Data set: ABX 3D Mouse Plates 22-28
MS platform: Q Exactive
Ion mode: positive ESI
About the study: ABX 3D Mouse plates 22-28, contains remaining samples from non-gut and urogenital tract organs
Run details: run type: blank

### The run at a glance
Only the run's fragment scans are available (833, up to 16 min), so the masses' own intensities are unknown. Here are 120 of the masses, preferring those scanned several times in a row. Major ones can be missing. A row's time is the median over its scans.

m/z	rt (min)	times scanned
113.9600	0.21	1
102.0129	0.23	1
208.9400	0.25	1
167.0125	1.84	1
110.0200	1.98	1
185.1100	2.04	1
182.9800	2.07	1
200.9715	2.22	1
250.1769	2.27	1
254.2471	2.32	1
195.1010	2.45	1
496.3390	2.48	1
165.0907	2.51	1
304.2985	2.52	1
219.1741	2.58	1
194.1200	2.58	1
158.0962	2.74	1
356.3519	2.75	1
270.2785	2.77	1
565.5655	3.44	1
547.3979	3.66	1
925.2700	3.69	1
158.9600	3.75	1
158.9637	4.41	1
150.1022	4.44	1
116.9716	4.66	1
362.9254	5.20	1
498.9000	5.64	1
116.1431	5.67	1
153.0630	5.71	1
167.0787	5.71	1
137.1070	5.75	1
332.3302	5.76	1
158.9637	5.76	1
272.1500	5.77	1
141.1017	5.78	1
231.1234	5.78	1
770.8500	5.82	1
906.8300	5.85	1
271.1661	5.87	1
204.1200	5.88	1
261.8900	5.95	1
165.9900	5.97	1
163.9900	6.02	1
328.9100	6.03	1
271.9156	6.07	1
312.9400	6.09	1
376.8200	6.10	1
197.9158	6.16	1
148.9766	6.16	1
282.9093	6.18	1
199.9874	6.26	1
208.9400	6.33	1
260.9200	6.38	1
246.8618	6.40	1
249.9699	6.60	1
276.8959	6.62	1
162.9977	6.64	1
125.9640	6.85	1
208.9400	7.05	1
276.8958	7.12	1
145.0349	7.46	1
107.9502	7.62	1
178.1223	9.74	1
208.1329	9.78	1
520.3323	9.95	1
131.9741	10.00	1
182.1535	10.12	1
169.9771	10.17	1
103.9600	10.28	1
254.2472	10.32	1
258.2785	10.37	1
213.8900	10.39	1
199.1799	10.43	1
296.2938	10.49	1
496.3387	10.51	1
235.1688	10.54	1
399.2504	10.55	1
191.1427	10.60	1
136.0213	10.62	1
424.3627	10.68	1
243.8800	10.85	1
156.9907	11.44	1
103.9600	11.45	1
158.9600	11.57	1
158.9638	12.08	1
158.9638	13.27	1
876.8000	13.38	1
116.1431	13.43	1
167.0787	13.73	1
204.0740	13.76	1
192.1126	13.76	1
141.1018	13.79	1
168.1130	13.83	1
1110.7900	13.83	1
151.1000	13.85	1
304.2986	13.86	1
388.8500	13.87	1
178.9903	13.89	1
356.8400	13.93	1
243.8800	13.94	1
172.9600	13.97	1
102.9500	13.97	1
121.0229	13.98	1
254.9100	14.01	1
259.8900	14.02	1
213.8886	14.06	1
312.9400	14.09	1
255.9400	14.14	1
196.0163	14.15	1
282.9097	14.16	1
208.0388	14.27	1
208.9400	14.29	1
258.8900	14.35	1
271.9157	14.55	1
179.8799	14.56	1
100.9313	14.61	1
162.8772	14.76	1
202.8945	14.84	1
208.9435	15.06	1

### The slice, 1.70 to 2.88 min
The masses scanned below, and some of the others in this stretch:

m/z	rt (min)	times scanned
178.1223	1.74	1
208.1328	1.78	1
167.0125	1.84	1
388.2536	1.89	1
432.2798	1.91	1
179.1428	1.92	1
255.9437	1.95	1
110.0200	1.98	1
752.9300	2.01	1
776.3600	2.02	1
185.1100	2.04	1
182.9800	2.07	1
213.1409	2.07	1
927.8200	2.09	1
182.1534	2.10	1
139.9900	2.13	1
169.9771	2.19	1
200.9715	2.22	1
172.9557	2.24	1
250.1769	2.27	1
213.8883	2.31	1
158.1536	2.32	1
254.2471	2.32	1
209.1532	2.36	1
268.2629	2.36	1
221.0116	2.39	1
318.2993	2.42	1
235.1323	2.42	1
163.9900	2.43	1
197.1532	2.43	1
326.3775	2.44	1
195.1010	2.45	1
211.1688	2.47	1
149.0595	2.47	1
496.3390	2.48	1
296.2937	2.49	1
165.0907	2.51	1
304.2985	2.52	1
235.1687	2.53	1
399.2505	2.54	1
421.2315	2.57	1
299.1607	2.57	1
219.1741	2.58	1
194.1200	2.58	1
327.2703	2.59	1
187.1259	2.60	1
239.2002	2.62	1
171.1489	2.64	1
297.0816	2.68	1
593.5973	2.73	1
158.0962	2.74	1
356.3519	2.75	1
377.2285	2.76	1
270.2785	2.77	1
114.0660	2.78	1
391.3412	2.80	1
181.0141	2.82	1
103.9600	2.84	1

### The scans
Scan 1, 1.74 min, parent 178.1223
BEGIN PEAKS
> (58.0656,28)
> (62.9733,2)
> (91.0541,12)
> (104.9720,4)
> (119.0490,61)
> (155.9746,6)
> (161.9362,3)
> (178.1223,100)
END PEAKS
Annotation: Composition C11H16NO+; not identified further.
Ranked candidates for C11H16NO [M]+: (3-formylphenyl)methyl-trimethylazanium, C[N+](C)(C)Cc1cccc(C=O)c1 (0.18); (2-formylphenyl)methyl-trimethylazanium, C[N+](C)(C)Cc1ccccc1C=O (0.18); trimethyl(phenacyl)azanium, C[N+](C)(C)CC(=O)c1ccccc1 (0.16); (4-formylphenyl)methyl-trimethylazanium, C[N+](C)(C)Cc1ccc(C=O)cc1 (0.04); something else (0.44)
Peaks: 58.0656 = C3H8N+; 91.0541 = C7H7+ (C4H9NO lost); 119.0490 = C8H7O+ (C3H9N lost); 178.1223 = C11H16NO+ precursor

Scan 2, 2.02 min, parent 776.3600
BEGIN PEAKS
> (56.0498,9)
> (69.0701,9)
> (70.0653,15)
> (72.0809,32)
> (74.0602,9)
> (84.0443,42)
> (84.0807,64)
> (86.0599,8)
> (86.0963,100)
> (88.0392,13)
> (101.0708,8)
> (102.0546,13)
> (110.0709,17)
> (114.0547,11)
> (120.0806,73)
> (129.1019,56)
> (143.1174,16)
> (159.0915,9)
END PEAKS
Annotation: No annotation.

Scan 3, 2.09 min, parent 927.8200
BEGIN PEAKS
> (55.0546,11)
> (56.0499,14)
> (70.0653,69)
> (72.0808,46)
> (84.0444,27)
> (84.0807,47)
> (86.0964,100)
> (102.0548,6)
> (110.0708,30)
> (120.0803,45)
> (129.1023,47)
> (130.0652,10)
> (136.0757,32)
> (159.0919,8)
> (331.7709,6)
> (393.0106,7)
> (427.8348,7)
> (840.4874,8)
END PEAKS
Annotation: No annotation.

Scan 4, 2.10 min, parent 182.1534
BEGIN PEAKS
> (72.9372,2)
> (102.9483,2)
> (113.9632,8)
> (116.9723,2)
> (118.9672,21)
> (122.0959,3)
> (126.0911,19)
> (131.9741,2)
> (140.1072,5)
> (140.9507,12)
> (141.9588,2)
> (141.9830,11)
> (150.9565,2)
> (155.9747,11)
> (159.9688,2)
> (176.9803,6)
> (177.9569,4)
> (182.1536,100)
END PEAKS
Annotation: C11H20NO+; most likely C11H19NO as [M+H]+. No structure assigned.

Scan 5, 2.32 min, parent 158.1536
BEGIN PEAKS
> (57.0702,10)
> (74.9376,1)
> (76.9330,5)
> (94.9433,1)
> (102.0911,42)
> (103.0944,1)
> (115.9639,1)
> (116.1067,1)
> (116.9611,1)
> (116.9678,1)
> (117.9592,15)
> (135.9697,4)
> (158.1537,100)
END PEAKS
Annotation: C9H20NO+; most likely C9H19NO as [M+H]+. No structure assigned.
Peaks: 57.0702 = C4H9+; 102.0911 = C5H12NO+ (C4H8 lost); 158.1537 = C9H20NO+ precursor

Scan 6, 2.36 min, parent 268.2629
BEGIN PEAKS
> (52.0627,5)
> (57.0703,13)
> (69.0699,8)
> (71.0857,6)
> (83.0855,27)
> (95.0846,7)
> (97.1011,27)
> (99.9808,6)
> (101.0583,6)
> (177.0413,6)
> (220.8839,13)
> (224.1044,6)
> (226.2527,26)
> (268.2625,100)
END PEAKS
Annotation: Composition C17H34NO+; not identified further.
Peaks: 57.0703 = C4H9+; 69.0699 = C5H9+; 71.0857 = C5H11+; 83.0855 = C6H11+; 95.0846 = C7H11+; 97.1011 = C7H13+; 226.2527 = C15H32N+ (C2H2O lost); 268.2625 = C17H34NO+ precursor

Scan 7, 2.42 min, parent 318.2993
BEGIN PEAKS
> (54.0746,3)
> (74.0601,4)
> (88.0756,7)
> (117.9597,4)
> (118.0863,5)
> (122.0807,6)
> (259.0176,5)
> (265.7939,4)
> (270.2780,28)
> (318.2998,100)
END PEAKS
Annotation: Composition C18H40NO3+; not identified further.
Ranked candidates for C18H39NO3 [M+H]+: N,N-bis(2-hydroxyethyl)tetradecan-1-amine oxide, CCCCCCCCCCCCCC[N+]([O-])(CCO)CCO (0.14); something else (0.86)
Peaks: 74.0601 = C3H8NO+; 88.0756 = C4H10NO+; 118.0863 = C5H12NO2+; 122.0807 = C4H12NO3+; 270.2780 = C17H36NO+ (CH4O2 lost); 318.2998 = C18H40NO3+ precursor

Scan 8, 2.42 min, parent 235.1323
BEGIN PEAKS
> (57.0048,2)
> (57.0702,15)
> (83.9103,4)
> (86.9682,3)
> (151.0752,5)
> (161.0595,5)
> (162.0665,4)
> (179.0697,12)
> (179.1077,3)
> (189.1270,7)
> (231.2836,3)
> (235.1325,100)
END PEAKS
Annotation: Composition C14H19O3+; not identified further.
Peaks: 57.0702 = C4H9+; 151.0752 = C9H11O2+ (C5H8O lost); 161.0595 = C10H9O2+ (C4H10O lost); 162.0665 = C10H10O2+•; 179.0697 = C10H11O3+ (C4H8 lost); 179.1077 = C11H15O2+ (C3H4O lost); 189.1270 = C13H17O+ (CH2O2 lost); 235.1325 = C14H19O3+ precursor

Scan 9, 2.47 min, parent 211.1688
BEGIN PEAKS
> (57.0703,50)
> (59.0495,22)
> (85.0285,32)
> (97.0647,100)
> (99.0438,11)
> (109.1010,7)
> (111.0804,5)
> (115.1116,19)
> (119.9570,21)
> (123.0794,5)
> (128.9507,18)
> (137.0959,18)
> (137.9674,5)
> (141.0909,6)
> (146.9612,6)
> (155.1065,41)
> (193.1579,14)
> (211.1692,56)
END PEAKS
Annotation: Composition C13H23O2+; not identified further. Likely class: Organooxygen compounds.
Peaks: 57.0703 = C4H9+; 59.0495 = C3H7O+; 85.0285 = C4H5O2+; 97.0647 = C6H9O+; 99.0438 = C5H7O2+; 109.1010 = C8H13+; 111.0804 = C7H11O+; 115.1116 = C7H15O+ (C6H8O lost); 137.0959 = C9H13O+ (C4H10O lost); 141.0909 = C8H13O2+ (C5H10 lost); 155.1065 = C9H15O2+ (C4H8 lost); 193.1579 = C13H21O+ (H2O lost); 211.1692 = C13H23O2+ precursor

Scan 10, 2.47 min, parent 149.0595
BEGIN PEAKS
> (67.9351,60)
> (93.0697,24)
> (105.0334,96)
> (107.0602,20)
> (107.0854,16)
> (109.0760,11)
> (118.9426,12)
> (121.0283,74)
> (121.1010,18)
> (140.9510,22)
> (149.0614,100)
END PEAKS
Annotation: Composition C9H9O2+; not identified further.
Peaks: 93.0697 = C7H9+ (C2O2 lost); 105.0334 = C7H5O+ (C2H4O lost); 121.0283 = C7H5O2+ (C2H4 lost); 149.0614 = C9H9O2+ precursor

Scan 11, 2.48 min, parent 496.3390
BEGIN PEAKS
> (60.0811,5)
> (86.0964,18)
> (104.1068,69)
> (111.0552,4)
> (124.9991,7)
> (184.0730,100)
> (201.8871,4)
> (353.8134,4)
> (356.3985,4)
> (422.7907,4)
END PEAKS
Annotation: Level 3: LPC 16:0 | C24H50NO7P | [M+H]+.
Peaks: 60.0811 = C3H10N+; 86.0964 = C5H12N+; 104.1068 = C5H14NO+; 124.9991 = C2H6O4P+; 184.0730 = C5H15NO4P+

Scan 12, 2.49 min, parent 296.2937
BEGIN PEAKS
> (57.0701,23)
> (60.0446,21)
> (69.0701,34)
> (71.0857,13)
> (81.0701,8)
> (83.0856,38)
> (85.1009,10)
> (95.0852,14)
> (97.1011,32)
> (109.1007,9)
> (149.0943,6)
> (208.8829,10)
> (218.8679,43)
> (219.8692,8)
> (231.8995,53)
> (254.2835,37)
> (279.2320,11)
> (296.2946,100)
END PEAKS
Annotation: Neutral losses: C2H2O to 254.2835.

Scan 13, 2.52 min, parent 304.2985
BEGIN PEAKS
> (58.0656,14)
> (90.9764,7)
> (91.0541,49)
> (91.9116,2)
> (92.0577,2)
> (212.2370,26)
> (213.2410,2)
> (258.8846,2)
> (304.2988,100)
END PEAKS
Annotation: Benzododecinium, CCCCCCCCCCCC[N+](C)(C)Cc1ccccc1 or a close isomer (C21H38N, [M]+). Likely class: Benzene and substituted derivatives.
Ranked candidates for C21H38N [M]+: Benzododecinium, CCCCCCCCCCCC[N+](C)(C)Cc1ccccc1 (0.48); something else (0.52)
Peaks: 58.0656 = C3H8N+; 91.0541 = C7H7+; 212.2370 = C14H30N+ (C7H8 lost); 304.2988 = C21H38N+ precursor

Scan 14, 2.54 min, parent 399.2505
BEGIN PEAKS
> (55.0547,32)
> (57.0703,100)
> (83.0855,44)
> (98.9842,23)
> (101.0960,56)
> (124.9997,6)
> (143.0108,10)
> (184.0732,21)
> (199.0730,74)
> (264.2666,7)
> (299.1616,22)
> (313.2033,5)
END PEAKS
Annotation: Tri(butoxyethyl)phosphate, CCCCOCCOP(=O)(OCCOCCCC)OCCOCCCC or a close isomer (C18H39O7P, [M+H]+). Likely class: Organic phosphoric acids and derivatives.
Ranked candidates for C18H39O7P [M+H]+: Tri(butoxyethyl)phosphate, CCCCOCCOP(=O)(OCCOCCCC)OCCOCCCC (0.48); something else (0.52)
Peaks: 55.0547 = C4H7+; 57.0703 = C4H9+; 83.0855 = C6H11+; 98.9842 = H4O4P+; 101.0960 = C6H13O+; 124.9997 = C2H6O4P+; 143.0108 = C2H8O5P+; 199.0730 = C6H16O5P+; 299.1616 = C12H28O6P+

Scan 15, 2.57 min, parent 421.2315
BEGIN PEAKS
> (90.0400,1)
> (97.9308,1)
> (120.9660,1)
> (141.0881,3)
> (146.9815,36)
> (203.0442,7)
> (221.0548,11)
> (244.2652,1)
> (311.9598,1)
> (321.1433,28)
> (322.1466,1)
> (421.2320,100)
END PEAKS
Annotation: Comes out with scan 14, and together they fit one molecule, C18H39O7P, as [M+H]+ there and [M+Na]+ here. The ion is then C18H39NaO7P+.
Peaks: 141.0881 = C6H14NaO2+; 146.9815 = C2H5NaO4P+; 203.0442 = C6H13NaO4P+; 221.0548 = C6H15NaO5P+; 321.1433 = C12H27NaO6P+; 421.2320 = C18H39NaO7P+ precursor

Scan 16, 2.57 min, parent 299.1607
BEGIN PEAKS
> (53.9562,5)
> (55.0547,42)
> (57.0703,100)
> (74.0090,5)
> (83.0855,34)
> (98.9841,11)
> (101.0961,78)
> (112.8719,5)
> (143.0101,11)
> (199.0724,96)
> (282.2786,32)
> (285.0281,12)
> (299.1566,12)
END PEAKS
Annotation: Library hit: Bis(2-butoxyethyl) hydrogen phosphate; C12H27O6P; [M+H]+; CCCCOCCOP(=O)(O)OCCOCCCC.
Peaks: 55.0547 = C4H7+; 57.0703 = C4H9+ from *CCCC; 83.0855 = C6H11+; 98.9841 = H4O4P+; 101.0961 = C6H13O+ from *CCOCCCC; 143.0101 = C2H8O5P+; 199.0724 = C6H16O5P+ from *OP(=O)(O)OCCOCCCC

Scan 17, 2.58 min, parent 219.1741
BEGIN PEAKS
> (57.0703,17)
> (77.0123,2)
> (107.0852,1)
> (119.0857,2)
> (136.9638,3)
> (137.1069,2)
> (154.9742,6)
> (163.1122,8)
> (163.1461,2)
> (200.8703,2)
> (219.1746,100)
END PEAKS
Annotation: C15H23O+; most likely C15H22O as [M+H]+. No structure assigned.
Ranked candidates for C15H22O [M+H]+: 3,5-Di-tert-butylbenzaldehyde, CC(C)(C)c1cc(C=O)cc(C(C)(C)C)c1 (0.18); something else (0.82)
Peaks: 57.0703 = C4H9+; 107.0852 = C8H11+; 119.0857 = C9H11+; 163.1122 = C11H15O+ (C4H8 lost); 219.1746 = C15H23O+ precursor

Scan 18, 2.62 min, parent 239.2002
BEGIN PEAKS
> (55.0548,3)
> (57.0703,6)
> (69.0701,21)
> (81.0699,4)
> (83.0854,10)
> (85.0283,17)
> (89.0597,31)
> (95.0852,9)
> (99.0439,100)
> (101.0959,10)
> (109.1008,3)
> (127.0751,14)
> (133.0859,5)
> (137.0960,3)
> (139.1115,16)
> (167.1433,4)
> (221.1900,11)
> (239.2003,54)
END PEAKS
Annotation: Composition C15H27O2+; not identified further.
Peaks: 57.0703 = C4H9+; 69.0701 = C5H9+; 83.0854 = C6H11+; 85.0283 = C4H5O2+; 95.0852 = C7H11+; 99.0439 = C5H7O2+; 101.0959 = C6H13O+; 127.0751 = C7H11O2+; 139.1115 = C9H15O+; 221.1900 = C15H25O+ (H2O lost); 239.2003 = C15H27O2+ precursor

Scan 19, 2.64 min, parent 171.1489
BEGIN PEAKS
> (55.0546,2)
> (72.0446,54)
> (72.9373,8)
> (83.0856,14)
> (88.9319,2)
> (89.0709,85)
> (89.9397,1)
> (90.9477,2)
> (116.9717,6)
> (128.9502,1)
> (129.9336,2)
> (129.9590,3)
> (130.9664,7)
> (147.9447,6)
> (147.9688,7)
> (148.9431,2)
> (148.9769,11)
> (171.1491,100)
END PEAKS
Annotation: C9H19N2O+; most likely C9H18N2O as [M+H]+. No structure assigned.
Ranked candidates for C9H18N2O [M+H]+: 3-Cyclohexyl-1,1-dimethylurea, CN(C)C(=O)NC1CCCCC1 (0.35); something else (0.65)
Peaks: 72.0446 = C3H6NO+ (C6H13N lost); 83.0856 = C6H11+ (C3H8N2O lost); 89.0709 = C3H9N2O+ (C6H10 lost); 171.1491 = C9H19N2O+ precursor

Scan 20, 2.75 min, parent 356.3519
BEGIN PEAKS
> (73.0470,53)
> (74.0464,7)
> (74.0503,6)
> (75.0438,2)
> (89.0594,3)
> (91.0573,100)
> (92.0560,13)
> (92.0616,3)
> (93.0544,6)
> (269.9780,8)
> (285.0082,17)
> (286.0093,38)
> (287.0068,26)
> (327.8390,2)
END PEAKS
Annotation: Composition C22H46NO2+; not identified further. Some main peaks are unassigned, so the spectrum may be mixed.

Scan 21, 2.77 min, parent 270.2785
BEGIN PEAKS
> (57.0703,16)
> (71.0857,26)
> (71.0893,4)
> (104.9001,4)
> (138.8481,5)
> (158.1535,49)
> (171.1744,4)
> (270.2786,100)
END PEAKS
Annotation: C17H36NO+; most likely C17H35NO as [M+H]+. No structure assigned.
Ranked candidates for C17H35NO [M+H]+: N,N-bis(2-ethylhexyl)formamide, CCCCC(CC)CN(C=O)CC(CC)CCCC (0.15); N,N-dioctylformamide, CCCCCCCCN(C=O)CCCCCCCC (0.06); N-octylnonanamide, CCCCCCCCNC(=O)CCCCCCCC (0.04); something else (0.75)
Peaks: 57.0703 = C4H9+; 71.0857 = C5H11+; 158.1535 = C9H20NO+; 171.1744 = C11H23O+ (C6H13N lost); 270.2786 = C17H36NO+ precursor

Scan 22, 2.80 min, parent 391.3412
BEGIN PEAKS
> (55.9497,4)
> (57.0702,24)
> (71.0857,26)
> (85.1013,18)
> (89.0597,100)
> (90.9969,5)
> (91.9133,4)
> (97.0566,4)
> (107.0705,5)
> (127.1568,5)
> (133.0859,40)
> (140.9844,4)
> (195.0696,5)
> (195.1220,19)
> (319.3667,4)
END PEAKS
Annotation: [M+H]+ of C22H46O5; a weak lead is 2-[2-[2-(2-tetradecoxyethoxy)ethoxy]ethoxy]ethanol, CCCCCCCCCCCCCCOCCOCCOCCOCCO or something close to it.
Ranked candidates for C22H46O5 [M+H]+: 2-[2-[2-(2-tetradecoxyethoxy)ethoxy]ethoxy]ethanol, CCCCCCCCCCCCCCOCCOCCOCCOCCO (0.38); something else (0.62)
Peaks: 57.0702 = C4H9+; 71.0857 = C5H11+; 85.1013 = C6H13+; 107.0705 = C4H11O3+; 195.1220 = C8H19O5+

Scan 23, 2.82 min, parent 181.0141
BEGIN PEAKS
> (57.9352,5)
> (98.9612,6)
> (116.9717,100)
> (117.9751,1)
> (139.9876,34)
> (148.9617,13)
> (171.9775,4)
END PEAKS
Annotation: Likely inorganic or metal-containing ion.

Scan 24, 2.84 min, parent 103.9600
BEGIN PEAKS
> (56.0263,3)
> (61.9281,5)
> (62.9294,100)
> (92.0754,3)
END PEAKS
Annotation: Likely inorganic or metal-containing ion. A better scan would help confirm this.

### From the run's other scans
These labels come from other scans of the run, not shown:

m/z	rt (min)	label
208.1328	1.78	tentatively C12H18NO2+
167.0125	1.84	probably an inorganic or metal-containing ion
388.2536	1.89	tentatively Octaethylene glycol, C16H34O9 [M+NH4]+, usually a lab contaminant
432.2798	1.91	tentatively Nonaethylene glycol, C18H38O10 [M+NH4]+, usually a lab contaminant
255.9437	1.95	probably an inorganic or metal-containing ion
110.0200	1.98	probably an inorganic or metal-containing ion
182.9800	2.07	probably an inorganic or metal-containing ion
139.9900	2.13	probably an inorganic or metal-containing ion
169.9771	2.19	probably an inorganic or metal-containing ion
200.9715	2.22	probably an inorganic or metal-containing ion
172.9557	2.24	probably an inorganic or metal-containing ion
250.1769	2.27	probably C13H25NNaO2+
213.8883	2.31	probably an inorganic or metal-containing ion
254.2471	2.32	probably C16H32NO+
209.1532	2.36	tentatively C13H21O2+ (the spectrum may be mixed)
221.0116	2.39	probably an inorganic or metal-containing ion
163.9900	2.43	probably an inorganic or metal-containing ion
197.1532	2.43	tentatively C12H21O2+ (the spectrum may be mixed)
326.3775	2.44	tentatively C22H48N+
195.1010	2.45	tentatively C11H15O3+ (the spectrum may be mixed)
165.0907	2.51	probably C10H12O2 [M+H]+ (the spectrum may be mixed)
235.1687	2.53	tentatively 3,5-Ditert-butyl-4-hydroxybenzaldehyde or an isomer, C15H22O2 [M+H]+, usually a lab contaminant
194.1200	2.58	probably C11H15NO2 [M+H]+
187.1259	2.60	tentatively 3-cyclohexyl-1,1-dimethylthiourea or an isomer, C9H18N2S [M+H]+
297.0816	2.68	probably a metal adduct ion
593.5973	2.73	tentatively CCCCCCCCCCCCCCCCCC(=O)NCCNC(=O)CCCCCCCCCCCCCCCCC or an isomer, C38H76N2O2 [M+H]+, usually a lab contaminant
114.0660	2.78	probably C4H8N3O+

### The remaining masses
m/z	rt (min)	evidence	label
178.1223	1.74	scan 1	C11H16NO+
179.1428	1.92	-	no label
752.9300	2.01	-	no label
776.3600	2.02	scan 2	no label
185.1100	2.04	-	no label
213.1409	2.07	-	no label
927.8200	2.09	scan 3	no label
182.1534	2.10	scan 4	probably C11H19NO [M+H]+
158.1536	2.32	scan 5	probably C9H19NO [M+H]+
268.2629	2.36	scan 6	C17H34NO+
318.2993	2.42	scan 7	C18H40NO3+
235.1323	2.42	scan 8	C14H19O3+
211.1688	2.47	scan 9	C13H23O2+
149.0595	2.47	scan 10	C9H9O2+
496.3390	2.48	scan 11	LPC 16:0, C24H50NO7P [M+H]+
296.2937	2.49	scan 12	no label
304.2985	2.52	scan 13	Benzododecinium or an isomer, C21H38N [M]+, usually a lab contaminant
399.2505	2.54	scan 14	Tri(butoxyethyl)phosphate or an isomer, C18H39O7P [M+H]+, usually a lab contaminant
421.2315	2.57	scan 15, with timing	probably [M+Na]+ of the molecule that gives 399.2505 (Tri(butoxyethyl)phosphate or an isomer), usually a lab contaminant
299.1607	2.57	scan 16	putatively Bis(2-butoxyethyl) hydrogen phosphate, C12H27O6P [M+H]+, usually a lab contaminant
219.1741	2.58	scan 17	probably C15H22O [M+H]+
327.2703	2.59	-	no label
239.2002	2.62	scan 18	C15H27O2+
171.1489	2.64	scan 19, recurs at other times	probably C9H18N2O [M+H]+ (perhaps background, or a peak's tail)
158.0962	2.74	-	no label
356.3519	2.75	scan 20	probably C22H46NO2+ (the spectrum may be mixed)
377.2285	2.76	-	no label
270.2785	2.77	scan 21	probably C17H35NO [M+H]+
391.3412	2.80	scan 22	tentatively 2-[2-[2-(2-tetradecoxyethoxy)ethoxy]ethoxy]ethanol or an isomer, C22H46O5 [M+H]+, usually a lab contaminant
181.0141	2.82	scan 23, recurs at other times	probably an inorganic or metal-containing ion (perhaps background, or a peak's tail)
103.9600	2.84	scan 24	probably an inorganic or metal-containing ion

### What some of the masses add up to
- At 2.54 min, 2 masses probably come from one molecule, Tri(butoxyethyl)phosphate or an isomer (C18H39O7P), usually a lab contaminant: 399.2505 [M+H]+ and 421.2315 [M+Na]+.